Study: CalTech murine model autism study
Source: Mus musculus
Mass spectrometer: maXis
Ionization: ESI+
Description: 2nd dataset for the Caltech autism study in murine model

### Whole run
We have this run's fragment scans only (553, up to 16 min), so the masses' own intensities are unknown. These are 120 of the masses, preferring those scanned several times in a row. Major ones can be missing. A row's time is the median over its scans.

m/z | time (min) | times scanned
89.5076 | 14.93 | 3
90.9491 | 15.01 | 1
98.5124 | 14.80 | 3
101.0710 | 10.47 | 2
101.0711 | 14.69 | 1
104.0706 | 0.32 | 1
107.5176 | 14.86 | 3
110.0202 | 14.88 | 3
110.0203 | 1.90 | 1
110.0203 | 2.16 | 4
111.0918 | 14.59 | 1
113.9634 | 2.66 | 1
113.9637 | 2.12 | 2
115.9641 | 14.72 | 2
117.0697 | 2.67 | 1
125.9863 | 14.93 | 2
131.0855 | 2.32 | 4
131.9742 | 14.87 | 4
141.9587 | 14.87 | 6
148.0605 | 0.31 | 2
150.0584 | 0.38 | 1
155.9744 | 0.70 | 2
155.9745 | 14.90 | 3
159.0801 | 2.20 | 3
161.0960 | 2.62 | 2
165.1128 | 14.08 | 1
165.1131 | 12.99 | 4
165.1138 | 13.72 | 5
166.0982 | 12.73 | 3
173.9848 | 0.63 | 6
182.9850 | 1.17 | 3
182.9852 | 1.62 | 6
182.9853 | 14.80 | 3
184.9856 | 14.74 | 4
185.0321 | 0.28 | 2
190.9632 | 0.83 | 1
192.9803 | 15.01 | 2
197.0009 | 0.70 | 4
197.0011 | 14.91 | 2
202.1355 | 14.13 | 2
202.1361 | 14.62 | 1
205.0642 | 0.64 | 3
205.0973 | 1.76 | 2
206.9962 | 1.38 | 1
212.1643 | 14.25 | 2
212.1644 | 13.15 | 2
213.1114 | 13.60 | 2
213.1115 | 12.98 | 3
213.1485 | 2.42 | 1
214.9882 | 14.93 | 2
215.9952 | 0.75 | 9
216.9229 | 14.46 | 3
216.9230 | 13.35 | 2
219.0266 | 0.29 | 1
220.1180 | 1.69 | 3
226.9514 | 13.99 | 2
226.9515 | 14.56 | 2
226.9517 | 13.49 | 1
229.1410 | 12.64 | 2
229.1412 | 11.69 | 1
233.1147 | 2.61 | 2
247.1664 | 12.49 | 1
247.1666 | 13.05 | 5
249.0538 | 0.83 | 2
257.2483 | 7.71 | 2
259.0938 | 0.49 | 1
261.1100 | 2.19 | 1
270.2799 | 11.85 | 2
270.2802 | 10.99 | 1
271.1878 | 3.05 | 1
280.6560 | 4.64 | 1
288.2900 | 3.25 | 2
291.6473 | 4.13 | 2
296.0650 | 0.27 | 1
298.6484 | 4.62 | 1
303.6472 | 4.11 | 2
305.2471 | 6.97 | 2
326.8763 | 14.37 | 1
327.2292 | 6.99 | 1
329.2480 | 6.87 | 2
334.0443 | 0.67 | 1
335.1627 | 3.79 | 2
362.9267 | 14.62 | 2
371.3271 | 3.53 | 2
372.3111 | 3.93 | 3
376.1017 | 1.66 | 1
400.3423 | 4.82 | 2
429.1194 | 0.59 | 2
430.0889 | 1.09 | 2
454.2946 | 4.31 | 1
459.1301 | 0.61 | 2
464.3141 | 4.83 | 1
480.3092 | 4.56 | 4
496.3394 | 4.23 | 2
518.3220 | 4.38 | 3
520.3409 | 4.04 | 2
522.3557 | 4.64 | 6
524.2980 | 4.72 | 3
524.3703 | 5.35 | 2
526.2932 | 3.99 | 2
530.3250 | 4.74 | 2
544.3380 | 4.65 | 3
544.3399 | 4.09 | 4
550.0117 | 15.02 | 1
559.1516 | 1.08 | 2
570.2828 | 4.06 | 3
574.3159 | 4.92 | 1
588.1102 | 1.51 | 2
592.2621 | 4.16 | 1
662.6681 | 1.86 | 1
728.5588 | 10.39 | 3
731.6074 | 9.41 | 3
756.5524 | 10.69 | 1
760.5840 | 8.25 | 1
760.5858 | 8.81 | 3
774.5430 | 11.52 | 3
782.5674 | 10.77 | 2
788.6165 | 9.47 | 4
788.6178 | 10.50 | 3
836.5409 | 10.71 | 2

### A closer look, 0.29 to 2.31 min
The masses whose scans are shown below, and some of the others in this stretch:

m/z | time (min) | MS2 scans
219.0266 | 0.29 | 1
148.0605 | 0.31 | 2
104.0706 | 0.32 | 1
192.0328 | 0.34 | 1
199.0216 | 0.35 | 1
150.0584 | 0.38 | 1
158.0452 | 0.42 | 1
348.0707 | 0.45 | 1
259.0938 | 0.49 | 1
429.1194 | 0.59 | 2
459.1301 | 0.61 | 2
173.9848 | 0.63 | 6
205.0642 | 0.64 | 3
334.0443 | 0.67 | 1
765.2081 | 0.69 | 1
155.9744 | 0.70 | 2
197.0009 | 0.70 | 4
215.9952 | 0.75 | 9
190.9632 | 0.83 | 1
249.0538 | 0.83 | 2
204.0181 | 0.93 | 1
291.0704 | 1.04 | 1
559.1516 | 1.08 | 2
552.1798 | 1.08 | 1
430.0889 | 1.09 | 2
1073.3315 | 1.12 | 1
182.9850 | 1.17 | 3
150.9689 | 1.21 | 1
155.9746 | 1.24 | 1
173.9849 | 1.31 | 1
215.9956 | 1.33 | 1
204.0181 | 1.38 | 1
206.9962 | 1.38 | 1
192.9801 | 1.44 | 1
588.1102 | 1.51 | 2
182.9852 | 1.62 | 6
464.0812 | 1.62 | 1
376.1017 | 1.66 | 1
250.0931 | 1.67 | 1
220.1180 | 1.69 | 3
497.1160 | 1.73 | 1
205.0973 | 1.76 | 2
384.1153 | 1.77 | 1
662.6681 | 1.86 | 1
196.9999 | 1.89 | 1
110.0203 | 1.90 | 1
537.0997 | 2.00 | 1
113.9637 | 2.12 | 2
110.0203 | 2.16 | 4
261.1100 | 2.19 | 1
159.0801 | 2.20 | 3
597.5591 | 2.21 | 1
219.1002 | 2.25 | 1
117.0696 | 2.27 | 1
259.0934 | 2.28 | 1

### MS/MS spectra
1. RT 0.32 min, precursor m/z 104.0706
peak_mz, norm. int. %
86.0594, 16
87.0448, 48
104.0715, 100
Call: The ion is C4H10NO2+. Confidence 0.91.
Fragment ions: m/z 86.0594 C4H8NO+ loss of H2O; m/z 87.0448 C4H7O2+ loss of NH3; m/z 104.0715 C4H10NO2+ precursor
Structure candidates, most likely first: 14% gamma-Butyrolactone, O=C1CCCO1 as [M+NH4]+; 10% gamma-Aminobutyric acid, NCCCC(=O)O as [M+H]+; 8% HBA, CC(O)CC(N)=O as [M+H]+; 68% not listed

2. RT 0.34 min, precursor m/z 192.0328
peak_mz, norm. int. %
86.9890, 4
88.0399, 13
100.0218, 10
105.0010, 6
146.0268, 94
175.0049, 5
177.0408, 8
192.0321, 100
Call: Ion C6H10NO4S+, likely [M+H]+ of C6H9NO4S; structure open. Confidence 0.98.
Fragment ions: m/z 86.9890 C3H3OS+ loss of C3H7NO3; m/z 88.0399 C3H6NO2+ loss of C3H4O2S; m/z 100.0218 C4H6NS+ loss of C2H4O4; m/z 105.0010 C3H5O2S+ loss of C3H5NO2; m/z 146.0268 C5H8NO2S+ loss of CH2O2; m/z 175.0049 C6H7O4S+ loss of NH3; m/z 192.0321 C6H10NO4S+ precursor
Structure candidates for C6H9NO4S [M+H]+, most likely first: 50% 2-methyl-1,3-thiazolidine-2,4-dicarboxylic acid, CC1(C(=O)O)NC(C(=O)O)CS1; 8% 2-(carboxymethyl)-1,3-thiazolidine-4-carboxylic acid, O=C(O)CC1NC(C(=O)O)CS1; 5% 2-methyl-1,3-thiazolidine-2,5-dicarboxylic acid, CC1(C(=O)O)NCC(C(=O)O)S1; 4% thiomorpholine-3,5-dicarboxylic acid, O=C(O)C1CSCC(C(=O)O)N1; 33% not listed

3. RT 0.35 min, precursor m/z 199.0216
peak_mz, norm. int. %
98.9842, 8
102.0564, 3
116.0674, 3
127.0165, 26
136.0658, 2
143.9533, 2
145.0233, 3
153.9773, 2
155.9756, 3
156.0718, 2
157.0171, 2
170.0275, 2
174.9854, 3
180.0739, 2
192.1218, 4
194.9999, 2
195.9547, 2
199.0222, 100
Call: Tentative composition C6H8NaO6+. Another ion of the same compound would help confirm this.

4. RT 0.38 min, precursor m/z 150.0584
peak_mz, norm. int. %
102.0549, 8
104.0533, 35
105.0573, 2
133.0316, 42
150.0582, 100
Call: [M+H]+ of C5H11NO2S: Methionine, CSCCC(N)C(=O)O. Confidence 0.91. Likely class: Carboxylic acids and derivatives.
Fragment ions: m/z 102.0549 C4H8NO2+ loss of CH4S; m/z 104.0533 C4H10NS+ loss of CH2O2; m/z 133.0316 C5H9O2S+ loss of NH3; m/z 150.0582 C5H12NO2S+ precursor
Structure candidates for C5H11NO2S [M+H]+, most likely first: 91% Methionine, CSCCC(N)C(=O)O; 9% not listed

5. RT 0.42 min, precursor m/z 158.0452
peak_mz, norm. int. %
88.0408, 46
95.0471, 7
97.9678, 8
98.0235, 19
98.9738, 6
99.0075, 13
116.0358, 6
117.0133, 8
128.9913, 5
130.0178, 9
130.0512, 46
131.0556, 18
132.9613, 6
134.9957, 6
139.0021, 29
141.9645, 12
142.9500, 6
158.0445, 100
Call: Tentative composition C6H8NO4+.

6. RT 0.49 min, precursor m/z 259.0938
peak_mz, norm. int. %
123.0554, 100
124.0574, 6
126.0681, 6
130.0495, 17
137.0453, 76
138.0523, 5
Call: By mass alone: 130.0495 C5H8NO3+.

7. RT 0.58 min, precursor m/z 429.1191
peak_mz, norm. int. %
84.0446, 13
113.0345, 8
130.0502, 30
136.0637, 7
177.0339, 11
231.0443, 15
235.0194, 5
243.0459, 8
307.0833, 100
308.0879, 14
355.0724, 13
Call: By mass alone: 130.0502 C5H8NO3+, 84.0446 C4H6NO+.

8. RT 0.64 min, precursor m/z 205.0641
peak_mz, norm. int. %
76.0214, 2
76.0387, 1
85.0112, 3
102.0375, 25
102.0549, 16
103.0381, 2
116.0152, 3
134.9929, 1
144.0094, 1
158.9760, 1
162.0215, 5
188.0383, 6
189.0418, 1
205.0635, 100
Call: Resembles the [M+H]+ spectrum of Cys-gly (NC(CS)C(=O)NCC(=O)O, m/z 179.0485); the precursor differs by +C2H2. That gives C7H12N2O3S ([M+H]+). The link is tentative.
Fragment ions: m/z 76.0214 C2H6NS+ loss of C5H7NO3; m/z 76.0387 C2H6NO2+ loss of C5H7NOS; m/z 85.0112 C4H5S+ loss of C3H8N2O3; m/z 102.0375 C4H8NS+ loss of C3H5NO3; m/z 102.0549 C4H8NO2+ loss of C3H5NOS; m/z 116.0152 C4H6NOS+ loss of C3H7NO2; m/z 162.0215 C5H8NO3S+ loss of C2H5N; m/z 188.0383 C7H10NO3S+ loss of NH3

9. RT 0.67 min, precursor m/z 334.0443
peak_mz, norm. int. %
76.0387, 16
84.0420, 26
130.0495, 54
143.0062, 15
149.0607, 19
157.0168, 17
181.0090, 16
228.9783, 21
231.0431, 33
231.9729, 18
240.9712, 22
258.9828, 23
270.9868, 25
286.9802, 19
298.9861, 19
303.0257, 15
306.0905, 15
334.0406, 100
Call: By mass alone: 130.0495 C5H8NO3+, 76.0387 C2H6NO2+.

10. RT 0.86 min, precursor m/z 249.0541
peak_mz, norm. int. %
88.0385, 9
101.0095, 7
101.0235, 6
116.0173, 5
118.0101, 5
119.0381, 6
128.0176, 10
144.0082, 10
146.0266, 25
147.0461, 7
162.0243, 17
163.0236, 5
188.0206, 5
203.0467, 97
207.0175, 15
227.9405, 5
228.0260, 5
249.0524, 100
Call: Candidate ion formulas, none certain: C8H13N2O5S+, score 0.64. If right, neutral C8H12N2O5S, [M+H]+. If C8H13N2O5S+: peaks explained: 203.0467 C7H11N2O3S+, 147.0461 C6H11O2S+, 146.0266 C5H8NO2S+, 116.0173 C4H6NOS+, 101.0235 C4H5O3+, 88.0385 C3H6NO2+.

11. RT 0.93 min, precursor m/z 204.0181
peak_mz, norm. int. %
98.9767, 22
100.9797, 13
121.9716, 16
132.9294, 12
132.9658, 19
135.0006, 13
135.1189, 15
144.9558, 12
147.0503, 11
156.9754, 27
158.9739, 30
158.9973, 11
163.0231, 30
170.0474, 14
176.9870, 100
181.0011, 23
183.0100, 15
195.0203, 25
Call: Mass differences fit CH3NO to 158.9973.

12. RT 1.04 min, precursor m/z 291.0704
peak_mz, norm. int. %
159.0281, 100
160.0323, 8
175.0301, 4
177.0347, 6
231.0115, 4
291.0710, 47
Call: [M+Na]+ of C10H12N4O5, probably Inosine, O=c1nc[nH]c2c1ncn2C1OC(CO)C(O)C1O. Another ion of the same compound would help confirm this. Confidence 0.81.
Fragment ions: m/z 231.0115 C7H4N4NaO4+ loss of C3H8O; m/z 291.0710 C10H12N4NaO5+ precursor

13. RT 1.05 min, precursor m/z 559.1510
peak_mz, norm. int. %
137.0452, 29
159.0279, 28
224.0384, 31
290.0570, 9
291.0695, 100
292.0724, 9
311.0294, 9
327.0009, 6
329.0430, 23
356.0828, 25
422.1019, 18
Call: Comes out with scan 12, and together they fit one molecule, C10H12N4O5, as [M+Na]+ there and [2M+Na]+ here. The ion is then C20H24N8NaO10+.

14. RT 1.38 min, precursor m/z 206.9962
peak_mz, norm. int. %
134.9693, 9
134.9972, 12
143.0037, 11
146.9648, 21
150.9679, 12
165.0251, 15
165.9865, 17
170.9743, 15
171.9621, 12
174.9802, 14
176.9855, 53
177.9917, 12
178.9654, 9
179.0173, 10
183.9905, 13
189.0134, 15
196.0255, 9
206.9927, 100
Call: Mass differences fit C2H4 to 178.9654, CH2O to 176.9855, 2 H2O to 170.9743.

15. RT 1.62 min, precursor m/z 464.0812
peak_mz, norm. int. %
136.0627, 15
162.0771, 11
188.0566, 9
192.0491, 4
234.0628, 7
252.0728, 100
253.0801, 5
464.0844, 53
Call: Tentative: 2-[[9-[(2S,3S,4R,5R)-3,4-dihydroxy-5-(phosphonooxymethyl)oxolan-2-yl]purin-6-yl]amino]butanedioic acid (C14H18N5O11P, [M+H]+), O=C(O)CC(Nc1ncnc2c1ncn2C1OC(COP(=O)(O)O)C(O)C1O)C(=O)O, or a close isomer.
Fragment ions: m/z 192.0491 C6H10NO6+; m/z 464.0844 C14H19N5O11P+ precursor

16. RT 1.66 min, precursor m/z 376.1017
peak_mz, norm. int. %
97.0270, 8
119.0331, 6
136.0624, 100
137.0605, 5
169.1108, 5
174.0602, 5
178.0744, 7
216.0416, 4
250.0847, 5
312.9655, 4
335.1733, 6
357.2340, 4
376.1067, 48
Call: Ion C12H19N5O7P+, likely [M+H]+ of C12H18N5O7P; structure open. Confidence 0.90.
Fragment ions: m/z 119.0331 C4H7O4+; m/z 137.0605 C8H9O2+
Structure candidates for C12H18N5O7P [M+H]+, most likely first: 26% CCOP(=O)(O)OCC1OC(n2cnc3c(N)ncnc32)C(O)C1O; 74% not listed

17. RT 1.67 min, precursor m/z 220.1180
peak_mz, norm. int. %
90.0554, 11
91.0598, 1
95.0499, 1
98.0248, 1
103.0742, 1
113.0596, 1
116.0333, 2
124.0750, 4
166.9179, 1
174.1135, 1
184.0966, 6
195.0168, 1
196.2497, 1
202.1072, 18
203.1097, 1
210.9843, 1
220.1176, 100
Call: Tentative: pantothenic acid (C9H17NO5, [M+H]+), CC(C)(CO)C(O)C(=O)NCCC(=O)O, or a close isomer.
Fragment ions: m/z 90.0554 C3H8NO2+ loss of C6H10O3; m/z 103.0742 C5H11O2+ loss of C4H7NO3; m/z 116.0333 C4H6NO3+ loss of C5H12O2; m/z 124.0750 C7H10NO+; m/z 174.1135 C8H16NO3+ loss of CH2O2; m/z 184.0966 C9H14NO3+ loss of 2 H2O; m/z 202.1072 C9H16NO4+ loss of H2O; m/z 220.1176 C9H18NO5+ precursor

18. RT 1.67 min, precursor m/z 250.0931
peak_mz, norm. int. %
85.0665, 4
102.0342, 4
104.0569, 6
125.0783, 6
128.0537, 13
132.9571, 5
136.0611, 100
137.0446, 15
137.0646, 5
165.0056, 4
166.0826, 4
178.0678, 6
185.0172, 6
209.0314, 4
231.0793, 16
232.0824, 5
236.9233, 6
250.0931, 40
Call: Tentative composition C10H12N5O3+. Confidence 0.61.
Fragment ions: m/z 102.0342 C7H4N+ loss of C3H8N4O3; m/z 136.0611 C5H6N5+ loss of C5H6O3; m/z 137.0446 C5H5N4O+ loss of C5H7NO2; m/z 250.0931 C10H12N5O3+ precursor
Structure candidates for C10H11N5O3 [M+H]+, most likely first: 5% Nc1ncnc2c1ncn2C1OC(CO)C2OC21; 3% 3-(6-aminopurin-9-yl)-2-oxabicyclo[3.1.0]hexane-4,5-diol, Nc1ncnc2c1ncn2C1OC2CC2(O)C1O; 3% 3-(6-aminopurin-9-yl)-2-oxabicyclo[3.1.0]hexane-4,6-diol, Nc1ncnc2c1ncn2C1OC2C(O)C2C1O; 89% not listed

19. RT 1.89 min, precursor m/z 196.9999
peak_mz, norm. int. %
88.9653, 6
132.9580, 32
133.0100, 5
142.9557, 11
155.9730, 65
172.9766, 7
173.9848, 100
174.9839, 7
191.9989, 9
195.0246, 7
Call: Reads as inorganic or metal-containing ion. Confidence 0.80.

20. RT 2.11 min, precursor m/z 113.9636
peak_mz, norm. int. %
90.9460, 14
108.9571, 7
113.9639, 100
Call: Likely iron adduct ion: FeC2H4NO+. A better scan would help confirm this. Confidence 0.93.

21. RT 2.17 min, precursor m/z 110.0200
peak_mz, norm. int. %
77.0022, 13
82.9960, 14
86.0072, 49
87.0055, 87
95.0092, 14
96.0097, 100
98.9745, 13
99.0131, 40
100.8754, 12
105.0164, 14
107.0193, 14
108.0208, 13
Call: Reads as inorganic or metal-containing ion. A better scan would help confirm this. Confidence 0.78.

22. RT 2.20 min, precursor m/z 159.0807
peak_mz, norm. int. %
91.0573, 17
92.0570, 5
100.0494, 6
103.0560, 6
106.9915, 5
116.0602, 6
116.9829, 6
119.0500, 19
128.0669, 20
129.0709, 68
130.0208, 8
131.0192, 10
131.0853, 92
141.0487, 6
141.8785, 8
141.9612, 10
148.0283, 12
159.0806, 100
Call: Ion C11H11O+, likely [M+H]+ of C11H10O; structure open. A better scan would help confirm this. Confidence 0.77.
Fragment ions: m/z 119.0500 C8H7O+ loss of C3H4; m/z 129.0709 C10H9+ loss of CH2O; m/z 131.0853 C10H11+ loss of CO; m/z 159.0806 C11H11O+ precursor
Structure candidates for C11H10O [M+H]+, most likely first: 18% 2-naphthalenemethanol, OCc1ccc2ccccc2c1; 82% not listed

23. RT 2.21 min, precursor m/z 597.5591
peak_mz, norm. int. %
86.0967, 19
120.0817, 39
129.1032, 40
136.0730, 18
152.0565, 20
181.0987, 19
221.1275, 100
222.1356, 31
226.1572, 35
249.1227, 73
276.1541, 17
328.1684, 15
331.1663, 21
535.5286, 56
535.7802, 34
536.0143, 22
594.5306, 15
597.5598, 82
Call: Candidate ion formulas, none certain: C36H73N2O4+, score 0.19. By mass alone: 129.1032 C6H13N2O+, 120.0817 C8H10N+, 86.0967 C5H12N+.

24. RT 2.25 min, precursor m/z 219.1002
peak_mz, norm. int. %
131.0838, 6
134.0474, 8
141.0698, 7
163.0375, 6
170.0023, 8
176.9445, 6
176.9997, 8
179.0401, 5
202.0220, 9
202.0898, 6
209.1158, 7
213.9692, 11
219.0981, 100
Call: Tentative composition C11H16NaO3+. A better scan would help confirm this.

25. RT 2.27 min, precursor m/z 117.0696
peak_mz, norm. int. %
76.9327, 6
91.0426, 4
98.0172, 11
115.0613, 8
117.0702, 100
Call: The ion is C9H9+. A better scan would help confirm this.

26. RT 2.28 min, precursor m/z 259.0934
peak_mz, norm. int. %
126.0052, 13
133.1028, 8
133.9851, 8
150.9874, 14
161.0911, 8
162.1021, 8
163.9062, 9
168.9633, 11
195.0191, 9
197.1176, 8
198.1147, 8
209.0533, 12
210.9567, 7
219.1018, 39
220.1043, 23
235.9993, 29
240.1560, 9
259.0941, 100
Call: Tentative composition C13H16NaO4+. A better scan would help confirm this.

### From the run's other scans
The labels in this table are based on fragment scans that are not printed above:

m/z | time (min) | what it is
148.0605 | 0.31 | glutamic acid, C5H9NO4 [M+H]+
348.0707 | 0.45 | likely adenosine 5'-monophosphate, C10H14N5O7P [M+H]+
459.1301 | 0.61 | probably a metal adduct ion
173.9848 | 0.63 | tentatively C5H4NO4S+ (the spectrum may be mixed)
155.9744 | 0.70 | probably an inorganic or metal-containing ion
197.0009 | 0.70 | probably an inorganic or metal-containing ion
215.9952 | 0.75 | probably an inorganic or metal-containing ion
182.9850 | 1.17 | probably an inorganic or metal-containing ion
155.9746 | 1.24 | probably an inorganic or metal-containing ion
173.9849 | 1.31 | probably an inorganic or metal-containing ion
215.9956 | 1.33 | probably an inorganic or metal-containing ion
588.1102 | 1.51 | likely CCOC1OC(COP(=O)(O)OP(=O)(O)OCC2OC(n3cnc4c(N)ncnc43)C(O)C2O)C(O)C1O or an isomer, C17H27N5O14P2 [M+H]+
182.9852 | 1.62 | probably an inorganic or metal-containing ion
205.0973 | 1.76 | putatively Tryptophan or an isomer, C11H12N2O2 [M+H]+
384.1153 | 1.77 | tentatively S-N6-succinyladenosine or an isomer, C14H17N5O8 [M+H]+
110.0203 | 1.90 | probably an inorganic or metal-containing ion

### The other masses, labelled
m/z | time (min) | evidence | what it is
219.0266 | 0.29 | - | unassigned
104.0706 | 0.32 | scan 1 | C4H10NO2+
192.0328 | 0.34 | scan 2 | probably C6H9NO4S [M+H]+
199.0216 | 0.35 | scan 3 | tentatively C6H8NaO6+
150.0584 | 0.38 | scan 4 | Methionine, C5H11NO2S [M+H]+
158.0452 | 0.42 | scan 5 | tentatively C6H8NO4+
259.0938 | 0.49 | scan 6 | unassigned
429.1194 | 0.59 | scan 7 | unassigned
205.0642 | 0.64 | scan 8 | probably C7H12N2O3S [M+H]+
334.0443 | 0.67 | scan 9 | unassigned
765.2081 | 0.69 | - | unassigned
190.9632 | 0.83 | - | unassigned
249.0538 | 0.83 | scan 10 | unassigned
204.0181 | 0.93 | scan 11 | unassigned
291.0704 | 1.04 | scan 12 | likely Inosine, C10H12N4O5 [M+Na]+
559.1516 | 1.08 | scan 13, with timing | probably [2M+Na]+ of the molecule that gives 291.0704 (likely Inosine)
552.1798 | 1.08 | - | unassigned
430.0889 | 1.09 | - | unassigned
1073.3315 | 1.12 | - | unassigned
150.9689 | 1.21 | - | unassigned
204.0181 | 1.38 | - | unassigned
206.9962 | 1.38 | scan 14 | unassigned
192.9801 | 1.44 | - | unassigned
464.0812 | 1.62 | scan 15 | tentatively 2-[[9-[(2S,3S,4R,5R)-3,4-dihydroxy-5-(phosphonooxymethyl)oxolan-2-yl]purin-6-yl]amino]butanedioic acid or an isomer, C14H18N5O11P [M+H]+
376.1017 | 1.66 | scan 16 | probably C12H18N5O7P [M+H]+
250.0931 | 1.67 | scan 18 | tentatively C10H12N5O3+
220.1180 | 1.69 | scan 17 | tentatively pantothenic acid or an isomer, C9H17NO5 [M+H]+
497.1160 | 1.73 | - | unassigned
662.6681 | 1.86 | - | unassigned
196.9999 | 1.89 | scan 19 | probably an inorganic or metal-containing ion
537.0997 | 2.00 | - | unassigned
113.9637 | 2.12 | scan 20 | probably an iron adduct ion
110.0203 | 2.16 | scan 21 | probably an inorganic or metal-containing ion
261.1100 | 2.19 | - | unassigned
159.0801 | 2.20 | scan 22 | probably C11H10O [M+H]+
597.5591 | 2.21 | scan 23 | unassigned
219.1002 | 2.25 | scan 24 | tentatively C11H16NaO3+
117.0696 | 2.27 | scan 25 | probably C9H9+
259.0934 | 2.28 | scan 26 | tentatively C13H16NaO4+

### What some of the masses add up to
- At 1.04 min, 2 masses probably come from one molecule, likely Inosine (C10H12N4O5): 291.0704 [M+Na]+ and 559.1516 [2M+Na]+.